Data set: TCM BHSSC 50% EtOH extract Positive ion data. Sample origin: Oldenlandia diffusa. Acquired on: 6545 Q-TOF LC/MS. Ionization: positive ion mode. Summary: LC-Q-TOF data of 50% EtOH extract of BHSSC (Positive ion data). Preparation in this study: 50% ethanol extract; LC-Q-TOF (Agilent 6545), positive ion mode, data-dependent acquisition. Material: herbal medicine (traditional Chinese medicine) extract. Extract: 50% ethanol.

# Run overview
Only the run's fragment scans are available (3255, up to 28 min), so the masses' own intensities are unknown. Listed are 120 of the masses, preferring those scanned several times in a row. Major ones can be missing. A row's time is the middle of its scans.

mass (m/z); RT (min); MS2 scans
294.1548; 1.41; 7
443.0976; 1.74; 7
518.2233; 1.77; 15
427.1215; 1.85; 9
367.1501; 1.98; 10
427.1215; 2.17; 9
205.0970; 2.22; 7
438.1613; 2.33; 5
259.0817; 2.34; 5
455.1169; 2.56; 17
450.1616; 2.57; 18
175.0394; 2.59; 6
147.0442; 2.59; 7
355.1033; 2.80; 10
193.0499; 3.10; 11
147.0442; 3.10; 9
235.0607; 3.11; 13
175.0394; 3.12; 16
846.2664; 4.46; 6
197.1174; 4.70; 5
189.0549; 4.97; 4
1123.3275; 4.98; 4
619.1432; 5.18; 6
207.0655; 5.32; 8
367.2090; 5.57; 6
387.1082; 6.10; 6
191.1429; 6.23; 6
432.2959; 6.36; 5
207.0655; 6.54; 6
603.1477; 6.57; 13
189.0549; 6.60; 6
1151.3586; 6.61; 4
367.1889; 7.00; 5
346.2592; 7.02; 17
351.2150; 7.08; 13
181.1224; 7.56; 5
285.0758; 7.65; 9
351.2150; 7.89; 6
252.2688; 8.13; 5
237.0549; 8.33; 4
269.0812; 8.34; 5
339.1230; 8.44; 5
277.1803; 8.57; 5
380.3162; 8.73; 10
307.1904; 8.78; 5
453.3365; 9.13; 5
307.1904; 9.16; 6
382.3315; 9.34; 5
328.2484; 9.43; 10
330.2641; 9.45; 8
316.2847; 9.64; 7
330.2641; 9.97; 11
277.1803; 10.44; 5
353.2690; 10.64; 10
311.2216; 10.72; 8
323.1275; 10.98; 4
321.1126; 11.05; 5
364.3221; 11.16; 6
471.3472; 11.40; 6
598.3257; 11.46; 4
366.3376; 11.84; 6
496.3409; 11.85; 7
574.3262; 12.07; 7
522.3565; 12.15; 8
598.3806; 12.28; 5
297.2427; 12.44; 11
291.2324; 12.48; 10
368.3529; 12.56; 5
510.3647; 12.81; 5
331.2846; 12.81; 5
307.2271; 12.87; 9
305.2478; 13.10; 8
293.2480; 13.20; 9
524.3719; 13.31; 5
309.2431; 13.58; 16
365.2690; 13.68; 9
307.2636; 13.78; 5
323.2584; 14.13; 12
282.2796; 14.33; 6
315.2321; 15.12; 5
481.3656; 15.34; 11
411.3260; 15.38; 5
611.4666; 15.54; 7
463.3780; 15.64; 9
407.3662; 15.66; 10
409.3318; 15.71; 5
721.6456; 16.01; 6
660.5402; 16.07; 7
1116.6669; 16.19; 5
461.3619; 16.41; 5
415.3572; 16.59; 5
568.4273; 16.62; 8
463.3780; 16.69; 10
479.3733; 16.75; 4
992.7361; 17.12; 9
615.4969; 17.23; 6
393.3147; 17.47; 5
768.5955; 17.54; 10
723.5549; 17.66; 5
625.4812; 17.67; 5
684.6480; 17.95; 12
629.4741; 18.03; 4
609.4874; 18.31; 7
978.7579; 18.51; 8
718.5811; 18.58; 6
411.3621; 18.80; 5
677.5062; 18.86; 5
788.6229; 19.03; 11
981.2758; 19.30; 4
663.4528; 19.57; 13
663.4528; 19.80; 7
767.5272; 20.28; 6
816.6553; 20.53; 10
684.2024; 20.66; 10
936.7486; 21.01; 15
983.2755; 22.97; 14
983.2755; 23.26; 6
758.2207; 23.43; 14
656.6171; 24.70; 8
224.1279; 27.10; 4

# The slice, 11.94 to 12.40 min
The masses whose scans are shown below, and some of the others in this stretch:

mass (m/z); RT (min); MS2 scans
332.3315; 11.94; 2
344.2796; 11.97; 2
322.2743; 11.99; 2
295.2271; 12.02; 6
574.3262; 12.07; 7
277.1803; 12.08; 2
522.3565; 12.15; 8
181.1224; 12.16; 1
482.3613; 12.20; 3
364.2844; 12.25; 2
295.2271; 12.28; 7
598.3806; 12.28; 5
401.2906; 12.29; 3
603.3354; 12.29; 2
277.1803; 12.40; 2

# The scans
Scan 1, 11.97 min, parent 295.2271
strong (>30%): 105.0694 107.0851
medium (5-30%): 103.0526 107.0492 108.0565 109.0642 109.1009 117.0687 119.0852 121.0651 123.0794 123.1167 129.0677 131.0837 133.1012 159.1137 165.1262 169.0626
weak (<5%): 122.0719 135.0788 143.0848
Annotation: Likely formula C18H30O3 ([M+H]+, ion C18H31O3+).
Assigned peaks:
  165.1262 C11H17O+ loss of C7H14O2
  143.0848 C11H11+
  123.1167 C9H15+ loss of C9H16O3
  123.0794 C8H11O+ loss of C10H20O2
  121.0651 C8H9O+ loss of C10H22O2
  119.0852 C9H11+ loss of C9H20O3
  117.0687 C9H9+
  109.1009 C8H13+ loss of C10H18O3
  109.0642 C7H9O+ loss of C11H22O2
  107.0851 C8H11+ loss of C10H20O3
  107.0492 C7H7O+ loss of C11H24O2
  105.0694 C8H9+ loss of C10H22O3

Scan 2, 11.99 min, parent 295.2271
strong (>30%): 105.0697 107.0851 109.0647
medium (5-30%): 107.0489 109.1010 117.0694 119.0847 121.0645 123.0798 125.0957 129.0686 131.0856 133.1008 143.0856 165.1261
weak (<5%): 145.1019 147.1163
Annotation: Ion formula C18H31O3+; adduct and structure open.
Assigned peaks:
  165.1261 C11H17O+ loss of C7H14O2
  147.1163 C11H15+ loss of C7H16O3
  143.0856 C11H11+
  131.0856 C10H11+
  129.0686 C10H9+
  125.0957 C8H13O+ loss of C10H18O2
  123.0798 C8H11O+ loss of C10H20O2
  121.0645 C8H9O+ loss of C10H22O2
  119.0847 C9H11+ loss of C9H20O3
  117.0694 C9H9+
  109.1010 C8H13+ loss of C10H18O3
  109.0647 C7H9O+ loss of C11H22O2
  107.0851 C8H11+ loss of C10H20O3
  107.0489 C7H7O+ loss of C11H24O2
  105.0697 C8H9+ loss of C10H22O3

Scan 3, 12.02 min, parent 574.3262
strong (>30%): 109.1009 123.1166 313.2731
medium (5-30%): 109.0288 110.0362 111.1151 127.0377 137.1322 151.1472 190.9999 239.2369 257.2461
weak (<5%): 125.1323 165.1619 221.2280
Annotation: Tentatively the lipid SQMG 16:0 (C25H48O11S, [M+NH4]+).
Assigned peaks:
  313.2731 C19H37O3+
  257.2461 C16H33O2+
  239.2369 C16H31O+
  190.9999 C6H7O5S+
  151.1472 C11H19+
  137.1322 C10H17+
  127.0377 C6H7O3+
  125.1323 C9H17+
  123.1166 C9H15+
  109.1009 C8H13+
  109.0288 C6H5O2+

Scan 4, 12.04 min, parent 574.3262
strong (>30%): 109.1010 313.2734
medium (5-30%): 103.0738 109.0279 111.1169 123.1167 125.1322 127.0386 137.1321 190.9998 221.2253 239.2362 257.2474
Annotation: Tentatively the lipid SQMG 16:0 (C25H48O11S, [M+NH4]+).
Assigned peaks:
  313.2734 C19H37O3+
  257.2474 C16H33O2+
  239.2362 C16H31O+
  221.2253 C16H29+
  190.9998 C6H7O5S+
  137.1321 C10H17+
  127.0386 C6H7O3+
  125.1322 C9H17+
  123.1167 C9H15+
  111.1169 C8H15+
  109.1010 C8H13+
  109.0279 C6H5O2+

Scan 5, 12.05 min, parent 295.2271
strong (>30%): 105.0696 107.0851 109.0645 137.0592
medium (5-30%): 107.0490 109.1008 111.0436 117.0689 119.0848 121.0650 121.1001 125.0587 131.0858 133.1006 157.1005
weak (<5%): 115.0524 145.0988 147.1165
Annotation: Likely formula C18H30O3 ([M+H]+, ion C18H31O3+).
Assigned peaks:
  157.1005 C12H13+
  147.1165 C11H15+ loss of C7H16O3
  137.0592 C8H9O2+ loss of C10H22O
  131.0858 C10H11+
  125.0587 C7H9O2+ loss of C11H22O
  121.0650 C8H9O+ loss of C10H22O2
  119.0848 C9H11+ loss of C9H20O3
  117.0689 C9H9+
  111.0436 C6H7O2+ loss of C12H24O
  109.1008 C8H13+ loss of C10H18O3
  109.0645 C7H9O+ loss of C11H22O2
  107.0851 C8H11+ loss of C10H20O3
  107.0490 C7H7O+ loss of C11H24O2
  105.0696 C8H9+ loss of C10H22O3

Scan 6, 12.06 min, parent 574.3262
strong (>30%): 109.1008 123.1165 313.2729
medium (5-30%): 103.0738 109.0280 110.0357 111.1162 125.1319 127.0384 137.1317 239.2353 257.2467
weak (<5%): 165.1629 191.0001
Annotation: Tentatively the lipid SQMG 16:0 (C25H48O11S, [M+NH4]+).
Assigned peaks:
  313.2729 C19H37O3+
  257.2467 C16H33O2+
  239.2353 C16H31O+
  191.0001 C6H7O5S+
  165.1629 C12H21+
  137.1317 C10H17+
  127.0384 C6H7O3+
  125.1319 C9H17+
  123.1165 C9H15+
  111.1162 C8H15+
  109.1008 C8H13+
  109.0280 C6H5O2+

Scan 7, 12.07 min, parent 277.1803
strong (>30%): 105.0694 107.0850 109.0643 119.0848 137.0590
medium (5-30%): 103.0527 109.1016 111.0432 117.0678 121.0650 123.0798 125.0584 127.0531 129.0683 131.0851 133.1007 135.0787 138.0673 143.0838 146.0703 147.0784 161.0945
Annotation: Likely formula C17H24O3 ([M+H]+, ion C17H25O3+).
Assigned peaks:
  137.0590 C8H9O2+ loss of C9H16O
  131.0851 C10H11+ loss of C7H14O3
  127.0531 C10H7+
  125.0584 C7H9O2+ loss of C10H16O
  123.0798 C8H11O+ loss of C9H14O2
  121.0650 C8H9O+ loss of C9H16O2
  119.0848 C9H11+ loss of C8H14O3
  111.0432 C6H7O2+ loss of C11H18O
  109.1016 C8H13+ loss of C9H12O3
  109.0643 C7H9O+ loss of C10H16O2
  107.0850 C8H11+ loss of C9H14O3
  105.0694 C8H9+ loss of C9H16O3

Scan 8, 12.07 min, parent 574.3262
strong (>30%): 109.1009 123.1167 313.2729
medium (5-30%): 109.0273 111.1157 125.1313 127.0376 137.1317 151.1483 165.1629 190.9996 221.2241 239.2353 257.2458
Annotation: Tentatively the lipid SQMG 16:0 (C25H48O11S, [M+NH4]+).
Assigned peaks:
  313.2729 C19H37O3+
  257.2458 C16H33O2+
  239.2353 C16H31O+
  190.9996 C6H7O5S+
  165.1629 C12H21+
  151.1483 C11H19+
  137.1317 C10H17+
  127.0376 C6H7O3+
  125.1313 C9H17+
  123.1167 C9H15+
  111.1157 C8H15+
  109.1009 C8H13+
  109.0273 C6H5O2+

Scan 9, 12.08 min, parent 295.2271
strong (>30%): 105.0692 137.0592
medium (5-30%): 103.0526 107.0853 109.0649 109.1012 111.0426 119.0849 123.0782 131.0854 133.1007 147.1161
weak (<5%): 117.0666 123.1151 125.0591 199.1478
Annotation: Likely formula C18H30O3 ([M+H]+, ion C18H31O3+).
Assigned peaks:
  199.1478 C15H19+
  147.1161 C11H15+ loss of C7H16O3
  137.0592 C8H9O2+ loss of C10H22O
  131.0854 C10H11+
  125.0591 C7H9O2+ loss of C11H22O
  119.0849 C9H11+ loss of C9H20O3
  109.1012 C8H13+ loss of C10H18O3
  109.0649 C7H9O+ loss of C11H22O2
  107.0853 C8H11+ loss of C10H20O3
  105.0692 C8H9+ loss of C10H22O3

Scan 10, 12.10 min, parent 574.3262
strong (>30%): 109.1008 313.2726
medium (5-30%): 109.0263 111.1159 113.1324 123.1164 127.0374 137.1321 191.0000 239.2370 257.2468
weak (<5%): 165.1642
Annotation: Tentatively the lipid SQMG 16:0 (C25H48O11S, [M+NH4]+).
Assigned peaks:
  313.2726 C19H37O3+
  257.2468 C16H33O2+
  239.2370 C16H31O+
  191.0000 C6H7O5S+
  137.1321 C10H17+
  123.1164 C9H15+
  113.1324 C8H17+
  111.1159 C8H15+
  109.1008 C8H13+

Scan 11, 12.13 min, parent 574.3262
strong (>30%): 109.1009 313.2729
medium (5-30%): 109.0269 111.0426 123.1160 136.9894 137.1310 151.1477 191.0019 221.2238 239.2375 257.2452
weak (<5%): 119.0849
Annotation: Tentatively the lipid SQMG 16:0 (C25H48O11S, [M+NH4]+).
Assigned peaks:
  313.2729 C19H37O3+
  257.2452 C16H33O2+
  239.2375 C16H31O+
  151.1477 C11H19+
  137.1310 C10H17+
  136.9894 C3H5O4S+
  123.1160 C9H15+
  119.0849 C9H11+
  109.1009 C8H13+

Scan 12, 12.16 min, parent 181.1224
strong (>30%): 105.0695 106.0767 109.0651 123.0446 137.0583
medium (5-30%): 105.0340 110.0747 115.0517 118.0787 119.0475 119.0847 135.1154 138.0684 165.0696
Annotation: Likely formula C11H16O2 ([M+H]+, ion C11H17O2+).
Assigned peaks:
  137.0583 C8H9O2+ loss of C3H8
  135.1154 C10H15+ loss of CH2O2
  119.0847 C9H11+ loss of C2H6O2
  109.0651 C7H9O+ loss of C4H8O
  106.0767 C8H10+•
  105.0695 C8H9+ loss of C3H8O2

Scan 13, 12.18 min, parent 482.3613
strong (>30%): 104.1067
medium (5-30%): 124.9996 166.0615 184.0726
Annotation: Probably LPC O-16:0, C24H52NO6P, as [M+H]+.
Assigned peaks:
  184.0726 C5H15NO4P+
  166.0615 C5H13NO3P+
  124.9996 C2H6O4P+
  104.1067 C5H14NO+

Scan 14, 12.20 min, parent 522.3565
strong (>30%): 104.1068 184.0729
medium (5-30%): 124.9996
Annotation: lysophosphatidylcholine; LPC 18:1; C26H52NO7P; [M+H]+. The chain is known only by its carbons and double bonds.
Assigned peaks:
  184.0729 C5H15NO4P+
  124.9996 C2H6O4P+
  104.1068 C5H14NO+

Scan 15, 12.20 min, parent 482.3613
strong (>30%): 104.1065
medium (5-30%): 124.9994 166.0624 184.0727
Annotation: Probably LPC O-16:0, C24H52NO6P, as [M+H]+.
Assigned peaks:
  184.0727 C5H15NO4P+
  166.0624 C5H13NO3P+
  124.9994 C2H6O4P+
  104.1065 C5H14NO+

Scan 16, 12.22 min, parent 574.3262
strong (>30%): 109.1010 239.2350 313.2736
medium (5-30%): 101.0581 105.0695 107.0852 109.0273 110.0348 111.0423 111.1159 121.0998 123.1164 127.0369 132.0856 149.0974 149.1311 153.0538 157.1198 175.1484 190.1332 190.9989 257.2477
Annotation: Tentatively the lipid SQMG 16:0 (C25H48O11S, [M+NH4]+).
Assigned peaks:
  313.2736 C19H37O3+
  257.2477 C16H33O2+
  239.2350 C16H31O+
  175.1484 C13H19+
  153.0538 C8H9O3+
  149.1311 C11H17+
  123.1164 C9H15+
  111.1159 C8H15+
  109.1010 C8H13+
  109.0273 C6H5O2+
  107.0852 C8H11+
  105.0695 C8H9+

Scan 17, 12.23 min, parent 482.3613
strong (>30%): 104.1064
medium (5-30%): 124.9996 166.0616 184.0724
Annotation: Probably LPC O-16:0, C24H52NO6P, as [M+H]+.
Assigned peaks:
  184.0724 C5H15NO4P+
  166.0616 C5H13NO3P+
  124.9996 C2H6O4P+
  104.1064 C5H14NO+

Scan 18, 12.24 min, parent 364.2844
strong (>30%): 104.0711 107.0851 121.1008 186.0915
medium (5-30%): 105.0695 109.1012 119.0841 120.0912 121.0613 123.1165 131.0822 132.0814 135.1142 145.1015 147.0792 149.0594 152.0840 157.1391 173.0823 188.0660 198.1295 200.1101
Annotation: Likely formula C22H37NO3 ([M+H]+, ion C22H38NO3+).
Assigned peaks:
  186.0915 C12H12NO+
  173.0823 C11H11NO+•
  149.0594 C9H9O2+
  147.0792 C10H11O+
  145.1015 C11H13+
  123.1165 C9H15+
  109.1012 C8H13+
  107.0851 C8H11+
  105.0695 C8H9+
  104.0711 C4H10NO2+

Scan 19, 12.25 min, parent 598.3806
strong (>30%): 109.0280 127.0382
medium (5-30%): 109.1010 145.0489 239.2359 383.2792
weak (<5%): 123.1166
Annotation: Likely formula C28H52O12 ([M+NH4]+, ion C28H56NO12+).
Assigned peaks:
  239.2359 C16H31O+
  145.0489 C6H9O4+
  127.0382 C6H7O3+
  123.1166 C9H15+
  109.1010 C8H13+
  109.0280 C6H5O2+

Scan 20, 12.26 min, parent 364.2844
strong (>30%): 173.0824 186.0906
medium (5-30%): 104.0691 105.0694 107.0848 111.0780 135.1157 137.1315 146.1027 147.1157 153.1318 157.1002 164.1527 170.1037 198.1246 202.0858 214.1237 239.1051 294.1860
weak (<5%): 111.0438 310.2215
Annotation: Tentative composition C22H38NO3+.
Assigned peaks:
  186.0906 C12H12NO+
  173.0824 C11H11NO+•
  157.1002 C12H13+
  147.1157 C11H15+
  137.1315 C10H17+
  135.1157 C10H15+
  111.0438 C6H7O2+
  107.0848 C8H11+
  105.0694 C8H9+

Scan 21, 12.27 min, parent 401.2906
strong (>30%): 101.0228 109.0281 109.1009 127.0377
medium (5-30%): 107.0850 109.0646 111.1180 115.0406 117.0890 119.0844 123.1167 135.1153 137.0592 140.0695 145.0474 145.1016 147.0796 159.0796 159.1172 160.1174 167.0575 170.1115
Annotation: Ion formula C22H41O6+; adduct and structure open.
Assigned peaks:
  159.1172 C12H15+
  159.0796 C11H11O+
  147.0796 C10H11O+
  145.1016 C11H13+
  137.0592 C8H9O2+
  127.0377 C6H7O3+
  123.1167 C9H15+
  119.0844 C9H11+
  109.1009 C8H13+
  109.0646 C7H9O+
  109.0281 C6H5O2+
  107.0850 C8H11+
  101.0228 C4H5O3+

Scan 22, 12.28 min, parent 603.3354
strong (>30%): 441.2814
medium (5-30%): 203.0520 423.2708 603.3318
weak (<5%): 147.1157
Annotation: Comes out with scan 19, and together they fit one molecule, C28H52O12, as [M+NH4]+ there and [M+Na]+ here. The ion is then C28H52NaO12+.
Assigned peaks:
  603.3318 C28H52NaO12+ (precursor)
  441.2814 C22H42NaO7+ loss of C6H10O5
  423.2708 C22H40NaO6+ loss of C6H12O6
  203.0520 C6H12NaO6+
  147.1157 C11H15+

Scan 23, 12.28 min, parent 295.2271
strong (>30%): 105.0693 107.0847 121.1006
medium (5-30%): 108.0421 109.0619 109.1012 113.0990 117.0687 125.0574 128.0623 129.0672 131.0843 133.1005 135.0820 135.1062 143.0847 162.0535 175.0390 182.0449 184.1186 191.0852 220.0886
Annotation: Likely formula C18H30O3 ([M+H]+, ion C18H31O3+).
Assigned peaks:
  143.0847 C11H11+
  131.0843 C10H11+
  128.0623 C10H8+•
  117.0687 C9H9+
  109.1012 C8H13+ loss of C10H18O3
  107.0847 C8H11+ loss of C10H20O3
  105.0693 C8H9+ loss of C10H22O3

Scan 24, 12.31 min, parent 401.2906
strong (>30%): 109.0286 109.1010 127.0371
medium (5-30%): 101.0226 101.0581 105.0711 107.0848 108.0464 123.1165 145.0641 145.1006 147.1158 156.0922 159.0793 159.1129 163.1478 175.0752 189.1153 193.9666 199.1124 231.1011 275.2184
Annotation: Ion formula C22H41O6+; adduct and structure open. This scan alone may not settle the call.
Assigned peaks:
  175.0752 C11H11O2+
  163.1478 C12H19+
  159.0793 C11H11O+
  156.0922 C12H12+•
  147.1158 C11H15+
  145.1006 C11H13+
  145.0641 C10H9O+
  123.1165 C9H15+
  109.1010 C8H13+
  109.0286 C6H5O2+
  107.0848 C8H11+
  101.0226 C4H5O3+

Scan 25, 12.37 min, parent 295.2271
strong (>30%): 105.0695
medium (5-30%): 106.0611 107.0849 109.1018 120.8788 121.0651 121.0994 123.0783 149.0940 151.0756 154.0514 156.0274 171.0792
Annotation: Likely formula C18H30O3 ([M+H]+, ion C18H31O3+).
Assigned peaks:
  151.0756 C9H11O2+ loss of C9H20O
  121.0651 C8H9O+ loss of C10H22O2
  109.1018 C8H13+ loss of C10H18O3
  107.0849 C8H11+ loss of C10H20O3
  105.0695 C8H9+ loss of C10H22O3

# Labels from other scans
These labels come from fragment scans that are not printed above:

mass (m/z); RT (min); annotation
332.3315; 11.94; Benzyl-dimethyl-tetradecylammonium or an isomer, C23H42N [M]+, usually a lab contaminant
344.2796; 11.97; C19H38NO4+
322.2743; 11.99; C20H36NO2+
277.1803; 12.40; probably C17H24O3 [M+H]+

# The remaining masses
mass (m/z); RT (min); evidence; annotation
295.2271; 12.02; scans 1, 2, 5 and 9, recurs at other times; probably C18H30O3 [M+H]+ (perhaps background, or a peak's tail)
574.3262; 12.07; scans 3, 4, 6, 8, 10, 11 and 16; tentatively SQMG 16:0, C25H48O11S [M+NH4]+
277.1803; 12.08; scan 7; probably C17H24O3 [M+H]+
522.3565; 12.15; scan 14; LPC 18:1, C26H52NO7P [M+H]+
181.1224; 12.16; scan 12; probably C11H16O2 [M+H]+
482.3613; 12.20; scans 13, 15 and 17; likely LPC O-16:0, C24H52NO6P [M+H]+
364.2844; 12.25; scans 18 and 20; probably C22H37NO3 [M+H]+
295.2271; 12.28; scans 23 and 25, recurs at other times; probably C18H30O3 [M+H]+ (perhaps background, or a peak's tail)
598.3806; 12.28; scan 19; probably C28H52O12 [M+NH4]+
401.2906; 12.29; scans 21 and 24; C22H41O6+
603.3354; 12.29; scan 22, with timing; probably [M+Na]+ of the molecule that gives 598.3806 (C28H52O12)

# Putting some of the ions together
- At 12.28 min, 2 masses probably come from one molecule, C28H52O12: 598.3806 [M+NH4]+ and 603.3354 [M+Na]+.